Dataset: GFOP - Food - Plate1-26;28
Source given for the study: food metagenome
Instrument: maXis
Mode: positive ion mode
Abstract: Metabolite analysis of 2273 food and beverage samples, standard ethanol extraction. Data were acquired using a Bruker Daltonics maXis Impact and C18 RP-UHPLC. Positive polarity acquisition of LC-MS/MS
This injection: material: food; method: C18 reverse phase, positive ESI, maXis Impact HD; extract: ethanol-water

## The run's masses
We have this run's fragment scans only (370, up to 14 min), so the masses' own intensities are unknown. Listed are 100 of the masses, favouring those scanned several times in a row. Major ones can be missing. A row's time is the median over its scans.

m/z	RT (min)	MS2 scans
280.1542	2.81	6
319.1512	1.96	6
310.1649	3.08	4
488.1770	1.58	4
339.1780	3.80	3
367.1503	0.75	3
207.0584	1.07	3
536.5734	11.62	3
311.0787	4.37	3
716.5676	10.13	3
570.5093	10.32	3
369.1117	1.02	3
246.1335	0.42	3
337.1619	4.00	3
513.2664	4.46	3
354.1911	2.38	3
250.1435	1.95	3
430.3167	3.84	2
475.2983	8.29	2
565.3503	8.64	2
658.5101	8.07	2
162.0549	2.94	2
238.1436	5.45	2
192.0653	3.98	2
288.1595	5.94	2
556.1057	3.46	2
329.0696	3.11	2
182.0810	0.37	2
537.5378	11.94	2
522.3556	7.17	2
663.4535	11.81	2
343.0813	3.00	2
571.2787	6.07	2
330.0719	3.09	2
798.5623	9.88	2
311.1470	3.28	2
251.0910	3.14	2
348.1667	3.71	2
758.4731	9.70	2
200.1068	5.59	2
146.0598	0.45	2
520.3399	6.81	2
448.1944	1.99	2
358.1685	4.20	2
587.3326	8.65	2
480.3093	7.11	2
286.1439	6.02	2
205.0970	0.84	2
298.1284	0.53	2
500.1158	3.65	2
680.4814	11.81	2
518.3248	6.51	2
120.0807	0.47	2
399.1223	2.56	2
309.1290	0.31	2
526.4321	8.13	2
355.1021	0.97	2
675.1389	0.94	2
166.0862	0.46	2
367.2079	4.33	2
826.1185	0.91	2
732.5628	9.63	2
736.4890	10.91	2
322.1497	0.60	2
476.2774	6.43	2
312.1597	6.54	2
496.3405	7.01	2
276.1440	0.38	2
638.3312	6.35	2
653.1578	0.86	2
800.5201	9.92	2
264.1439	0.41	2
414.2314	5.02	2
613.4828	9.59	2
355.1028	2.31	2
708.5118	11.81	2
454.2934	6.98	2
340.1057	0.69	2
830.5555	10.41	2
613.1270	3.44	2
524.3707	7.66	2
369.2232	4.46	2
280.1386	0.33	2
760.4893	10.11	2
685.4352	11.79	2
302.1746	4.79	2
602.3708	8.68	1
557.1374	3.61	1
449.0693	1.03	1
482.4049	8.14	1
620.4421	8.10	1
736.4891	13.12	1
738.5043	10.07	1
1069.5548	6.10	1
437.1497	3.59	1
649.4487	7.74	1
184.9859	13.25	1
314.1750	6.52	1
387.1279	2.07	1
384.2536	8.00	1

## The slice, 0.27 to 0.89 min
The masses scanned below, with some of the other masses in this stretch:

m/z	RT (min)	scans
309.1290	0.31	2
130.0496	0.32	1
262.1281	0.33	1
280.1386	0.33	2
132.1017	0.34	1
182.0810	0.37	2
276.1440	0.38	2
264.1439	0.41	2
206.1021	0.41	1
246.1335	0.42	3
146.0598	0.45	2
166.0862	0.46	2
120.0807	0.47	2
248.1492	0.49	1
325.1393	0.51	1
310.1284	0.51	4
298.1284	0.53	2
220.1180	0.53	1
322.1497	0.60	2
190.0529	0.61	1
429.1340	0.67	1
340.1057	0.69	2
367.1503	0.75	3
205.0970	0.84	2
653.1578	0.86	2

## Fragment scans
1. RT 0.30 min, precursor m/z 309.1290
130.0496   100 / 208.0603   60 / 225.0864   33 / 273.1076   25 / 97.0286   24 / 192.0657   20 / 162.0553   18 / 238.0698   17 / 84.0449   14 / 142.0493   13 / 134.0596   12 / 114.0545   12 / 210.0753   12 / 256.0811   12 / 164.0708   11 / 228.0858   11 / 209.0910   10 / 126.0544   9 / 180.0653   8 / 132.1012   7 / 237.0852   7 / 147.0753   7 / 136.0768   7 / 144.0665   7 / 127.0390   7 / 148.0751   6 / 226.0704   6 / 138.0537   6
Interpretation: C11H21N2O8+; most likely C11H20N2O8 as [M+H]+. No structure assigned. Confidence 0.96.
Candidates for C11H20N2O8 [M+H]+, with the chance of each:
- NC(=O)CCC(NCC(=O)C(O)C(O)C(O)CO)C(=O)O, p=45%
- NC(=O)CCC(NC(C=O)C(O)C(O)C(O)CO)C(=O)O (in silico), p=3%
- other, p=52%
Peak formulas, by exact mass:
- 84.0449 C4H6NO+
- 97.0286 C5H5O2+
- 114.0545 C5H8NO2+ (loss of C6H13NO6)
- 126.0544 C6H8NO2+ (loss of C5H13NO6)
- 127.0390 C6H7O3+ (loss of C5H14N2O5)
- 130.0496 C5H8NO3+ (loss of C6H13NO5)
- 132.1012 C6H14NO2+ (loss of C5H7NO6)
- 134.0596 C8H8NO+
- 142.0493 C6H8NO3+ (loss of C5H13NO5)
- 147.0753 C5H11N2O3+ (loss of C6H10O5)
- 148.0751 C9H10NO+
- 162.0553 C9H8NO2+
- 164.0708 C9H10NO2+
- 180.0653 C9H10NO3+
- 192.0657 C10H10NO3+
- 208.0603 C10H10NO4+
- 209.0910 C10H13N2O3+
- 210.0753 C10H12NO4+
- 225.0864 C10H13N2O4+
- 226.0704 C10H12NO5+
- 228.0858 C10H14NO5+
- 238.0698 C11H12NO5+
- 256.0811 C11H14NO6+ (loss of 2 H2O + NH3)
- 273.1076 C11H17N2O6+ (loss of 2 H2O)

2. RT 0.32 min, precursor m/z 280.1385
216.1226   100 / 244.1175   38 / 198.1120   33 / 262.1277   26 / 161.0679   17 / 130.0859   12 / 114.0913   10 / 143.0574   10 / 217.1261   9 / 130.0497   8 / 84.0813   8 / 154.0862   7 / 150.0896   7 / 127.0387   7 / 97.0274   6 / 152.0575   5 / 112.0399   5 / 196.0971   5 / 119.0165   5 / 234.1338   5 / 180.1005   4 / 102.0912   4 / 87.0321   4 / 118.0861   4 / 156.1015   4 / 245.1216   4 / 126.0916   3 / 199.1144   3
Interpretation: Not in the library, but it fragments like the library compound (CC(C)(C)C(N)C(=O)OCC(=O)C(O)C(O)C(O)CO) offset by -14.0157 = -CH2. 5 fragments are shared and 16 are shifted. Ion C11H22NO7+, neutral C11H21NO7. Treat the relationship as a lead only.
Peak formulas, by exact mass:
- 84.0813 C5H10N+ (loss of C6H12O7)
- 97.0274 C5H5O2+
- 102.0912 C5H12NO+ (loss of C6H10O6)
- 114.0913 C6H12NO+ (loss of C5H10O6)
- 118.0861 C5H12NO2+ (loss of C6H10O5)
- 130.0859 C6H12NO2+ (loss of C5H10O5)
- 154.0862 C8H12NO2+
- 156.1015 C8H14NO2+ (loss of C3H8O5)
- 196.0971 C10H14NO3+
- 198.1120 C10H16NO3+
- 216.1226 C10H18NO4+ (loss of CH2O2 + H2O)
- 234.1338 C10H20NO5+ (loss of CH2O2)
- 244.1175 C11H18NO5+ (loss of 2 H2O)
- 262.1277 C11H20NO6+ (loss of H2O)

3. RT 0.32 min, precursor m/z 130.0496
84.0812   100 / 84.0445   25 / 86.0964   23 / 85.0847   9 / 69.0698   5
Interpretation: The ion is C5H8NO3+. Some main peaks are unassigned, so the spectrum may be mixed.

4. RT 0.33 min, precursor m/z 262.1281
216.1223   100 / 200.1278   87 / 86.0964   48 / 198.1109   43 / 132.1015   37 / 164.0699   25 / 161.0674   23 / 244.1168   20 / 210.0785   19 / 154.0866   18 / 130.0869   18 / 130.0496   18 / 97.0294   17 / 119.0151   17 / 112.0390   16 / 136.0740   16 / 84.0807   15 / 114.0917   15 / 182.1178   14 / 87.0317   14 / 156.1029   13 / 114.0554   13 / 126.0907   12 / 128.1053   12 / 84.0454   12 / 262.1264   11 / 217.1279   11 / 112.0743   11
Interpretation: The ion is C11H20NO6+. Confidence 1.00.
Peak formulas, by exact mass:
- 84.0807 C5H10N+ (loss of C6H10O6)
- 86.0964 C5H12N+ (loss of C6H8O6)
- 112.0390 C5H6NO2+ (loss of C6H14O4)
- 114.0554 C5H8NO2+ (loss of C6H12O4)
- 114.0917 C6H12NO+ (loss of C5H8O5)
- 126.0907 C7H12NO+ (loss of C4H8O5)
- 130.0496 C5H8NO3+ (loss of C6H12O3)
- 130.0869 C6H12NO2+ (loss of C5H8O4)
- 132.1015 C6H14NO2+ (loss of C5H6O4)
- 154.0866 C8H12NO2+ (loss of C3H8O4)
- 164.0699 C9H10NO2+
- 182.1178 C10H16NO2+ (loss of CH4O4)
- 200.1278 C10H18NO3+ (loss of CH2O3)
- 216.1223 C10H18NO4+ (loss of CH2O2)
- 244.1168 C11H18NO5+ (loss of H2O)
- 262.1264 C11H20NO6+ (precursor)

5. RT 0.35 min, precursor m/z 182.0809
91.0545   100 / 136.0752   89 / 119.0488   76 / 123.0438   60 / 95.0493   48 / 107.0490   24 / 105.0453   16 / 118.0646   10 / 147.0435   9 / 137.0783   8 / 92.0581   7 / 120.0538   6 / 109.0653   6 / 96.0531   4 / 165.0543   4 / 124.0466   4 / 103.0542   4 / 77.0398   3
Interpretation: Putatively Tyrosine (C9H11NO3, [M+H]+): Oc1ccc(CC(N)C(=O)O)cc1.
Peak formulas, by exact mass:
- 91.0545 C7H7+ benzyl/tropylium
- 95.0493 C6H7O+ (*c1ccc(O)cc1)
- 103.0542 C8H7+ (loss of CH5NO3)
- 107.0490 C7H7O+ hydroxybenzyl
- 109.0653 C7H9O+ (*Cc1ccc(O)cc1)
- 118.0646 C8H8N+ (loss of CH2O2 + H2O)
- 119.0488 C8H7O+ (loss of CH5NO2)
- 123.0438 C7H7O2+ (loss of C2H5NO)
- 136.0752 C8H10NO+ tyrosine immonium
- 147.0435 C9H7O2+ (loss of H2O + NH3)
- 165.0543 C9H9O3+ (loss of NH3)

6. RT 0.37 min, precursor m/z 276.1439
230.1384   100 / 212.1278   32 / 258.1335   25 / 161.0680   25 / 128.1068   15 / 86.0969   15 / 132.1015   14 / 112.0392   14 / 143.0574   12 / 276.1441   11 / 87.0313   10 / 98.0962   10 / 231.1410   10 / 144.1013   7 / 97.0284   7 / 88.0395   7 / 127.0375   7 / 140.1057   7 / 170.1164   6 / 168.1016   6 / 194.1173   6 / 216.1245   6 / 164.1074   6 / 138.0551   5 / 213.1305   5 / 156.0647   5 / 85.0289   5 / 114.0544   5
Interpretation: The ion is C12H22NO6+. Confidence 1.00. Class: Carboxylic acids and derivatives.
Peak formulas, by exact mass:
- 85.0289 C4H5O2+ (loss of C8H17NO4)
- 86.0969 C5H12N+ (loss of C7H10O6)
- 88.0395 C3H6NO2+ (loss of C9H16O4)
- 97.0284 C5H5O2+ (loss of C7H17NO4)
- 98.0962 C6H12N+ (loss of C6H10O6)
- 112.0392 C5H6NO2+ (loss of C7H16O4)
- 114.0544 C5H8NO2+ (loss of C7H14O4)
- 128.1068 C7H14NO+ (loss of C5H8O5)
- 132.1015 C6H14NO2+ (loss of C6H8O4)
- 138.0551 C7H8NO2+
- 144.1013 C7H14NO2+ (loss of C5H8O4)
- 156.0647 C7H10NO3+ (loss of C5H12O3)
- 164.1074 C10H14NO+
- 168.1016 C9H14NO2+ (loss of C3H8O4)
- 170.1164 C9H16NO2+ (loss of C3H6O4)
- 194.1173 C11H16NO2+
- 212.1278 C11H18NO3+ (loss of CH2O2 + H2O)
- 230.1384 C11H20NO4+ (loss of CH2O2)
- 258.1335 C12H20NO5+ (loss of H2O)
- 276.1441 C12H22NO6+ (precursor)

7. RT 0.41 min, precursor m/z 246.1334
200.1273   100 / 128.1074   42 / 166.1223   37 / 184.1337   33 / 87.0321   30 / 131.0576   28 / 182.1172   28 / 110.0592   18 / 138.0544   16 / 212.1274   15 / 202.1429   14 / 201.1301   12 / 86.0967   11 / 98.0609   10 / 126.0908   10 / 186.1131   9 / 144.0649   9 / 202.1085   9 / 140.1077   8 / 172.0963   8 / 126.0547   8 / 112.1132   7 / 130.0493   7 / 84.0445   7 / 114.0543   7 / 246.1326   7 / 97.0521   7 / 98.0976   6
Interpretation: C11H20NO5+; most likely C11H19NO5 as [M+H]+. No structure assigned. Confidence 0.76.
Peak formulas, by exact mass:
- 84.0445 C4H6NO+ (loss of C7H14O4)
- 86.0967 C5H12N+ (loss of C6H8O5)
- 98.0609 C5H8NO+ (loss of C6H12O4)
- 110.0592 C6H8NO+ (loss of C5H12O4)
- 114.0543 C5H8NO2+ (loss of C6H12O3)
- 126.0547 C6H8NO2+ (loss of C5H12O3)
- 126.0908 C7H12NO+ (loss of C4H8O4)
- 128.1074 C7H14NO+ (loss of C4H6O4)
- 130.0493 C5H8NO3+ (loss of C6H12O2)
- 140.1077 C8H14NO+ (loss of C3H6O4)
- 144.0649 C6H10NO3+ (loss of C5H10O2)
- 166.1223 C10H16NO+ (loss of CH4O4)
- 172.0963 C8H14NO3+ (loss of C3H6O2)
- 182.1172 C10H16NO2+ (loss of CH2O2 + H2O)
- 184.1337 C10H18NO2+ (loss of CH2O3)
- 186.1131 C9H16NO3+ (loss of C2H4O2)
- 200.1273 C10H18NO3+ (loss of CH2O2)
- 202.1429 C10H20NO3+ (loss of CO2)
- 246.1326 C11H20NO5+ (precursor)

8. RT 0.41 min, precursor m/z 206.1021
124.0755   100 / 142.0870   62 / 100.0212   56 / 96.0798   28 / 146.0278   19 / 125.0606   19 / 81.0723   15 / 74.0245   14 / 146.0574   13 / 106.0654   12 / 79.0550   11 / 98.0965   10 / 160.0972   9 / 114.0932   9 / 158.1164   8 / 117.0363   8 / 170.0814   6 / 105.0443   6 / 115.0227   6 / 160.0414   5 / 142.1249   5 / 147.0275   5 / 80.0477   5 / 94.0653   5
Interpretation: Ion formula probably C8H16NO5+. Another ion of the same compound would help confirm this. Confidence 0.64.
Peak formulas, by exact mass:
- 74.0245 C2H4NO2+ (loss of C6H12O3)
- 79.0550 C6H7+
- 94.0653 C6H8N+
- 96.0798 C6H10N+ (loss of C2H6O5)
- 98.0965 C6H12N+ (loss of C2H4O5)
- 106.0654 C7H8N+
- 124.0755 C7H10NO+
- 142.0870 C7H12NO2+ (loss of CH2O2 + H2O)
- 160.0972 C7H14NO3+ (loss of CH2O2)
- 170.0814 C8H12NO3+ (loss of 2 H2O)

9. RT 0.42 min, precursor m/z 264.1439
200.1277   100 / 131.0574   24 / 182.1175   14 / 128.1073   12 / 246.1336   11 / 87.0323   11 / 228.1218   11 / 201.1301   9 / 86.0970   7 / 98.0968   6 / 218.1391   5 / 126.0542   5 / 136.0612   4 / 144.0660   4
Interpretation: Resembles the [M+H]+ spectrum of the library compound (CC(C)(C)C(N)C(=O)OCC(=O)C(O)C(O)C(O)CO, m/z 294.1547); the precursor differs by -CH2O. 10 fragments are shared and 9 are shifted. Ion C11H22NO6+, neutral C11H21NO6. The link is tentative.
Peak formulas, by exact mass:
- 86.0970 C5H12N+ (loss of C6H10O6)
- 98.0968 C6H12N+ (loss of C5H10O6)
- 126.0542 C6H8NO2+
- 128.1073 C7H14NO+ (loss of C4H8O5)
- 182.1175 C10H16NO2+
- 200.1277 C10H18NO3+ (loss of CH2O2 + H2O)
- 218.1391 C10H20NO4+ (loss of CH2O2)
- 228.1218 C11H18NO4+ (loss of 2 H2O)
- 246.1336 C11H20NO5+ (loss of H2O)

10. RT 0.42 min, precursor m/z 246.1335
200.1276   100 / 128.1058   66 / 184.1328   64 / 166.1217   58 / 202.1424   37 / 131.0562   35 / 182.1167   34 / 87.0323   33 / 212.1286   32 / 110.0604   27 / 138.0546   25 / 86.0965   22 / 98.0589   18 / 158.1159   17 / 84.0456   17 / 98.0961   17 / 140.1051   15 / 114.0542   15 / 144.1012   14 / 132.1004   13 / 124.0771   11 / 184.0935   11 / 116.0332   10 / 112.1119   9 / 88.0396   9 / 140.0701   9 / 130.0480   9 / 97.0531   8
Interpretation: C11H20NO5+; most likely C11H19NO5 as [M+H]+. No structure assigned. Confidence 0.76.
Peak formulas, by exact mass:
- 86.0965 C5H12N+ (loss of C6H8O5)
- 88.0396 C3H6NO2+ (loss of C8H14O3)
- 98.0961 C6H12N+ (loss of C5H8O5)
- 110.0604 C6H8NO+ (loss of C5H12O4)
- 112.1119 C7H14N+ (loss of C4H6O5)
- 114.0542 C5H8NO2+ (loss of C6H12O3)
- 116.0332 C4H6NO3+ (loss of C7H14O2)
- 140.0701 C7H10NO2+ (loss of C4H10O3)
- 144.1012 C7H14NO2+ (loss of C4H6O3)
- 166.1217 C10H16NO+ (loss of CH4O4)
- 182.1167 C10H16NO2+ (loss of CH2O2 + H2O)
- 184.1328 C10H18NO2+ (loss of CH2O3)
- 200.1276 C10H18NO3+ (loss of CH2O2)

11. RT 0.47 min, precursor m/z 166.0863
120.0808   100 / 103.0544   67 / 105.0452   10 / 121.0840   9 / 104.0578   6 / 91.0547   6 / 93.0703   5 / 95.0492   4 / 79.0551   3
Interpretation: Level 2: Phenylalanine | C9H11NO2 | [M+H]+ | NC(Cc1ccccc1)C(=O)O.
Peak formulas, by exact mass:
- 79.0551 C6H7+ (*c1ccccc1)
- 91.0547 C7H7+ benzyl/tropylium
- 93.0703 C7H9+ (*Cc1ccccc1)
- 95.0492 C6H7O+ (loss of C3H5NO)
- 103.0544 C8H7+ (loss of CH5NO2)
- 120.0808 C8H10N+ phenylalanine immonium

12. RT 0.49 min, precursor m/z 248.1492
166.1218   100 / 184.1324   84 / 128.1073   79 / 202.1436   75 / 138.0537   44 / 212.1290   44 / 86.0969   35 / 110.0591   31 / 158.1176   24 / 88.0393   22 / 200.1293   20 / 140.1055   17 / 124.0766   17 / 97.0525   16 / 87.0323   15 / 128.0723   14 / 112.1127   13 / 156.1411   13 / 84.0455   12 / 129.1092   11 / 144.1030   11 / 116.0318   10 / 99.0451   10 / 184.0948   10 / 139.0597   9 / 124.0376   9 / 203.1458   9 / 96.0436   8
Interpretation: C11H22NO5+; most likely C11H21NO5 as [M+H]+. No structure assigned. Confidence 0.76.
Peak formulas, by exact mass:
- 86.0969 C5H12N+ (loss of C6H10O5)
- 88.0393 C3H6NO2+ (loss of C8H16O3)
- 96.0436 C5H6NO+
- 110.0591 C6H8NO+
- 112.1127 C7H14N+ (loss of C4H8O5)
- 128.1073 C7H14NO+ (loss of C4H8O4)
- 158.1176 C8H16NO2+ (loss of C3H6O3)
- 166.1218 C10H16NO+
- 184.1324 C10H18NO2+ (loss of CH2O2 + H2O)
- 202.1436 C10H20NO3+ (loss of CH2O2)

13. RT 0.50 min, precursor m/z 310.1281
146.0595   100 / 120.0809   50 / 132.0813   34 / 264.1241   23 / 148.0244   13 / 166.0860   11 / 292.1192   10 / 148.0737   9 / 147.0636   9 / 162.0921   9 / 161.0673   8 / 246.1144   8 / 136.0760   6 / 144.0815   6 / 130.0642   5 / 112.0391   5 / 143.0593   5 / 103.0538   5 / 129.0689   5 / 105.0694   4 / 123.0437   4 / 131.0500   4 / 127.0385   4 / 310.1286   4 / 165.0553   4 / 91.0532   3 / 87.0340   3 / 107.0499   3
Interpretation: The ion is C15H20NO6+. Confidence 0.99.
Peak formulas, by exact mass:
- 103.0538 C8H7+
- 105.0694 C8H9+
- 112.0391 C5H6NO2+ (loss of C10H14O4)
- 120.0809 C8H10N+ (loss of C7H10O6)
- 123.0437 C7H7O2+ (loss of C8H13NO4)
- 129.0689 C10H9+ (loss of C5H11NO6)
- 130.0642 C9H8N+ (loss of C6H12O6)
- 132.0813 C9H10N+ (loss of C6H10O6)
- 136.0760 C8H10NO+ (loss of C7H10O5)
- 144.0815 C10H10N+ (loss of C5H10O6)
- 146.0595 C9H8NO+ (loss of C6H12O5)
- 148.0244 C4H6NO5+ (loss of C11H14O)
- 162.0921 C10H12NO+ (loss of C5H8O5)
- 166.0860 C9H12NO2+ (loss of C6H8O4)
- 310.1286 C15H20NO6+ (precursor)

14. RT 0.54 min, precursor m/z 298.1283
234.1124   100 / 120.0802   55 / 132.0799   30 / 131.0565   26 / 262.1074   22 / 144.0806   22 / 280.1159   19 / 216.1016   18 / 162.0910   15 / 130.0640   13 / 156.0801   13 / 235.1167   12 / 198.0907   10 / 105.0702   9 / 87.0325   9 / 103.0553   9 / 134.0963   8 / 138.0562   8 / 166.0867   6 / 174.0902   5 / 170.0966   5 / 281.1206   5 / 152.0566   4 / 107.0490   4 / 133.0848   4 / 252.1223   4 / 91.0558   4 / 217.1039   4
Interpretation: C14H20NO6+; most likely C14H19NO6 as [M+H]+. No structure assigned. Confidence 0.99.
Candidates for C14H19NO6 [M+H]+, with the chance of each:
- O=C(O)C(Cc1ccccc1)NCC1(O)OCC(O)C1O, p=28%
- O=CC(NC(Cc1ccccc1)C(=O)O)C(O)C(O)CO (in silico), p=5%
- O=C(O)C(Cc1ccccc1)N=CC(O)C(O)C(O)CO (in silico), p=3%
- other, p=64%
Peak formulas, by exact mass:
- 105.0702 C8H9+ (loss of C6H11NO6)
- 107.0490 C7H7O+ (loss of C7H13NO5)
- 120.0802 C8H10N+ (loss of C6H10O6)
- 132.0799 C9H10N+ (loss of C5H10O6)
- 134.0963 C9H12N+ (loss of C5H8O6)
- 144.0806 C10H10N+ (loss of C4H10O6)
- 156.0801 C11H10N+
- 162.0910 C10H12NO+ (loss of C4H8O5)
- 166.0867 C9H12NO2+ (loss of C5H8O4)
- 170.0966 C12H12N+
- 174.0902 C11H12NO+ (loss of C3H8O5)
- 198.0907 C13H12NO+
- 216.1016 C13H14NO2+
- 234.1124 C13H16NO3+ (loss of CH2O2 + H2O)
- 252.1223 C13H18NO4+ (loss of CH2O2)
- 262.1074 C14H16NO4+ (loss of 2 H2O)

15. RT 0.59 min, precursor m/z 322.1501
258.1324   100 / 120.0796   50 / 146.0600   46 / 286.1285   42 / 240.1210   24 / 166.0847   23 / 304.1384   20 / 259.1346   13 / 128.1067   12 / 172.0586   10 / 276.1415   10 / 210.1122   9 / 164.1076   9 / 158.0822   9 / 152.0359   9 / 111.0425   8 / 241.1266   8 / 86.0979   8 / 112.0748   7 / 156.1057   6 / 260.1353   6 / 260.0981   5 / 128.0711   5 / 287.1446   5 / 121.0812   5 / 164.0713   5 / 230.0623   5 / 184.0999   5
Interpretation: C13H24NO8+; most likely C13H23NO8 as [M+H]+. No structure assigned. Confidence 0.90.
Peak formulas, by exact mass:
- 112.0748 C6H10NO+
- 128.0711 C6H10NO2+ (loss of C7H14O6)
- 128.1067 C7H14NO+ (loss of C6H10O7)
- 146.0600 C9H8NO+
- 164.0713 C9H10NO2+
- 164.1076 C10H14NO+
- 210.1122 C11H16NO3+
- 258.1324 C12H20NO5+ (loss of CH2O2 + H2O)
- 286.1285 C13H20NO6+ (loss of 2 H2O)
- 304.1384 C13H22NO7+ (loss of H2O)

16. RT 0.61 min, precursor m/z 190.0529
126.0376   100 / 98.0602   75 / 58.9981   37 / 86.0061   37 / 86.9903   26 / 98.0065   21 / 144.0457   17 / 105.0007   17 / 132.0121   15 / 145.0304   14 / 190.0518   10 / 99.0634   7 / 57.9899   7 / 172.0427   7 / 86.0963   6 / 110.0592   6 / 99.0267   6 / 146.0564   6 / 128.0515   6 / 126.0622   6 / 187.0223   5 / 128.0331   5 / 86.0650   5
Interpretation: The ion is C7H12NO3S+. Confidence 0.99. Class: Carboxylic acids and derivatives.
Candidates for C7H11NO3S [M+H]+, with the chance of each:
- 2-(2-oxopropyl)-1,3-thiazolidine-4-carboxylic acid, CC(=O)CC1NC(C(=O)O)CS1, p=15%
- 2-propanoyl-1,3-thiazolidine-4-carboxylic acid, CCC(=O)C1NC(C(=O)O)CS1, p=6%
- other, p=79%
Peak formulas, by exact mass:
- 86.0061 C3H4NS+ (loss of C4H8O3)
- 86.0963 C5H12N+ (loss of C2O3S)
- 86.9903 C3H3OS+ (loss of C4H9NO2)
- 98.0065 C4H4NS+ (loss of C3H8O3)
- 98.0602 C5H8NO+ (loss of C2H4O2S)
- 99.0267 C5H7S+ (loss of C2H5NO3)
- 105.0007 C3H5O2S+ (loss of C4H7NO)
- 110.0592 C6H8NO+ (loss of CH4O2S)
- 126.0376 C6H8NS+ (loss of CH2O2 + H2O)
- 128.0331 C5H6NO3+ (loss of C2H6S)
- 132.0121 C4H6NO2S+ (loss of C3H6O)
- 172.0427 C7H10NO2S+ (loss of H2O)
- 190.0518 C7H12NO3S+ (precursor)

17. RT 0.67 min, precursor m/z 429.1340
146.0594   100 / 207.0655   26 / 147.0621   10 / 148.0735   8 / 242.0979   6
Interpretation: Formula: undetermined. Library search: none.

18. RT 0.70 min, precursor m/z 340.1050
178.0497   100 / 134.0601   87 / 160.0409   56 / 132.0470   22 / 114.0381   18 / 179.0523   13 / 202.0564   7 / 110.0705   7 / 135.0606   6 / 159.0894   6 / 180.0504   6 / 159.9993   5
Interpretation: Losses from the precursor: C6H12O6 to 160.0409. Low-mass fragments fit 110.0705 C5H8N3+. Formula: undetermined. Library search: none.

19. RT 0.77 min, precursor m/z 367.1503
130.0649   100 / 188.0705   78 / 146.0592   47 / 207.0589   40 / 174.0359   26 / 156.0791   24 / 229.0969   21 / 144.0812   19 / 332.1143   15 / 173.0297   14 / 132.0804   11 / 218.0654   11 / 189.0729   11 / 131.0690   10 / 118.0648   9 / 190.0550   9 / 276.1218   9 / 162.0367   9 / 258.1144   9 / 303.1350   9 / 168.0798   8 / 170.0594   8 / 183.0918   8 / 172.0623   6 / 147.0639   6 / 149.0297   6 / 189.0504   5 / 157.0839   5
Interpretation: Tentatively 1-beta-D-Glucopyranosyl-L-tryptophan, NC(Cc1cn(C2OC(CO)C(O)C(O)C2O)c2ccccc12)C(=O)O (C17H22N2O7, [M+H]+). Confidence 0.69. Class: Nucleoside and nucleotide analogues.
Candidates for C17H22N2O7 [M+H]+, with the chance of each:
- 1-beta-D-Glucopyranosyl-L-tryptophan, NC(Cc1cn(C2OC(CO)C(O)C(O)C2O)c2ccccc12)C(=O)O, p=69%
- Tryptophan 2-C-mannoside, NC(Cc1c(C2OC(CO)C(O)C(O)C2O)[nH]c2ccccc12)C(=O)O, p=9%
- other, p=22%
Peak formulas, by exact mass:
- 118.0648 C8H8N+
- 130.0649 C9H8N+
- 132.0804 C9H10N+
- 144.0812 C10H10N+
- 146.0592 C9H8NO+
- 168.0798 C12H10N+ (loss of C5H13NO7)
- 170.0594 C11H8NO+ (loss of C6H15NO6)
- 183.0918 C12H11N2+ (loss of C5H12O7)
- 188.0705 C11H10NO2+ (loss of C6H13NO5)
- 189.0504 C6H9N2O5+ (loss of C11H14O2)
- 218.0654 C8H12NO6+ (loss of C9H11NO)
- 229.0969 C13H13N2O2+ (loss of C4H10O5)
- 276.1218 C15H18NO4+ (loss of C2H5NO3)

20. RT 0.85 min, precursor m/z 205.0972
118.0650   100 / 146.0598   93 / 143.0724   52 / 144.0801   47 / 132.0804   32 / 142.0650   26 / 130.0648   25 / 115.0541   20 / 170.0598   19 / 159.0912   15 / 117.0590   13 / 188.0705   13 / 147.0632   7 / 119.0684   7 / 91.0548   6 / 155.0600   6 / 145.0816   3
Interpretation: Tryptophan, C11H12N2O2, [M+H]+, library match (level 2). SMILES NC(Cc1c[nH]c2ccccc12)C(=O)O.
Peak formulas, by exact mass:
- 91.0548 C7H7+ (loss of C4H6N2O2)
- 115.0541 C9H7+ (loss of C2H6N2O2)
- 118.0650 C8H8N+ (*c1c[nH]c2ccccc12)
- 130.0648 C9H8N+ indolylmethyl (quinolinium)
- 132.0804 C9H10N+ (*Cc1c[nH]c2ccccc12)
- 142.0650 C10H8N+ (loss of CH5NO2)
- 143.0724 C10H9N+•
- 144.0801 C10H10N+ (loss of CH3NO2)
- 146.0598 C9H8NO+ (loss of C2H5NO)
- 159.0912 C10H11N2+ tryptophan immonium
- 170.0598 C11H8NO+ (loss of H2O + NH3)
- 188.0705 C11H10NO2+ (loss of NH3)

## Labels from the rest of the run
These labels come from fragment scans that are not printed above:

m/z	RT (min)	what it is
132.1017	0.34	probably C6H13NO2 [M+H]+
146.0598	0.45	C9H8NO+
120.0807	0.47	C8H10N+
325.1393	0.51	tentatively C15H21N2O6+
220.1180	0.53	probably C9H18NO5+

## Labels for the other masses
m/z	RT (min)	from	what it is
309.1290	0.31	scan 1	probably C11H20N2O8 [M+H]+
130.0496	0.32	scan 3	probably C5H8NO3+ (the spectrum may be mixed)
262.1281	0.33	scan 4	C11H20NO6+
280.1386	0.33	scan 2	C11H22NO7+
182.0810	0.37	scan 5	putatively Tyrosine, C9H11NO3 [M+H]+
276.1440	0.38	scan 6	C12H22NO6+
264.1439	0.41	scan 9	probably C11H21NO6 [M+H]+
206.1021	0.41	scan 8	tentatively C8H16NO5+
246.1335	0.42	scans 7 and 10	probably C11H19NO5 [M+H]+
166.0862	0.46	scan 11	putatively Phenylalanine, C9H11NO2 [M+H]+
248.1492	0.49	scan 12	probably C11H21NO5 [M+H]+
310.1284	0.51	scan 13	C15H20NO6+
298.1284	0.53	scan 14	probably C14H19NO6 [M+H]+
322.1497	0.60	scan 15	probably C13H23NO8 [M+H]+
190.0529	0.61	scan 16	C7H12NO3S+
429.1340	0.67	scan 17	unknown
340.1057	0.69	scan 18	unknown
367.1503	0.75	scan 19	tentatively 1-beta-D-Glucopyranosyl-L-tryptophan, C17H22N2O7 [M+H]+
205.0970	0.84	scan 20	putatively Tryptophan, C11H12N2O2 [M+H]+
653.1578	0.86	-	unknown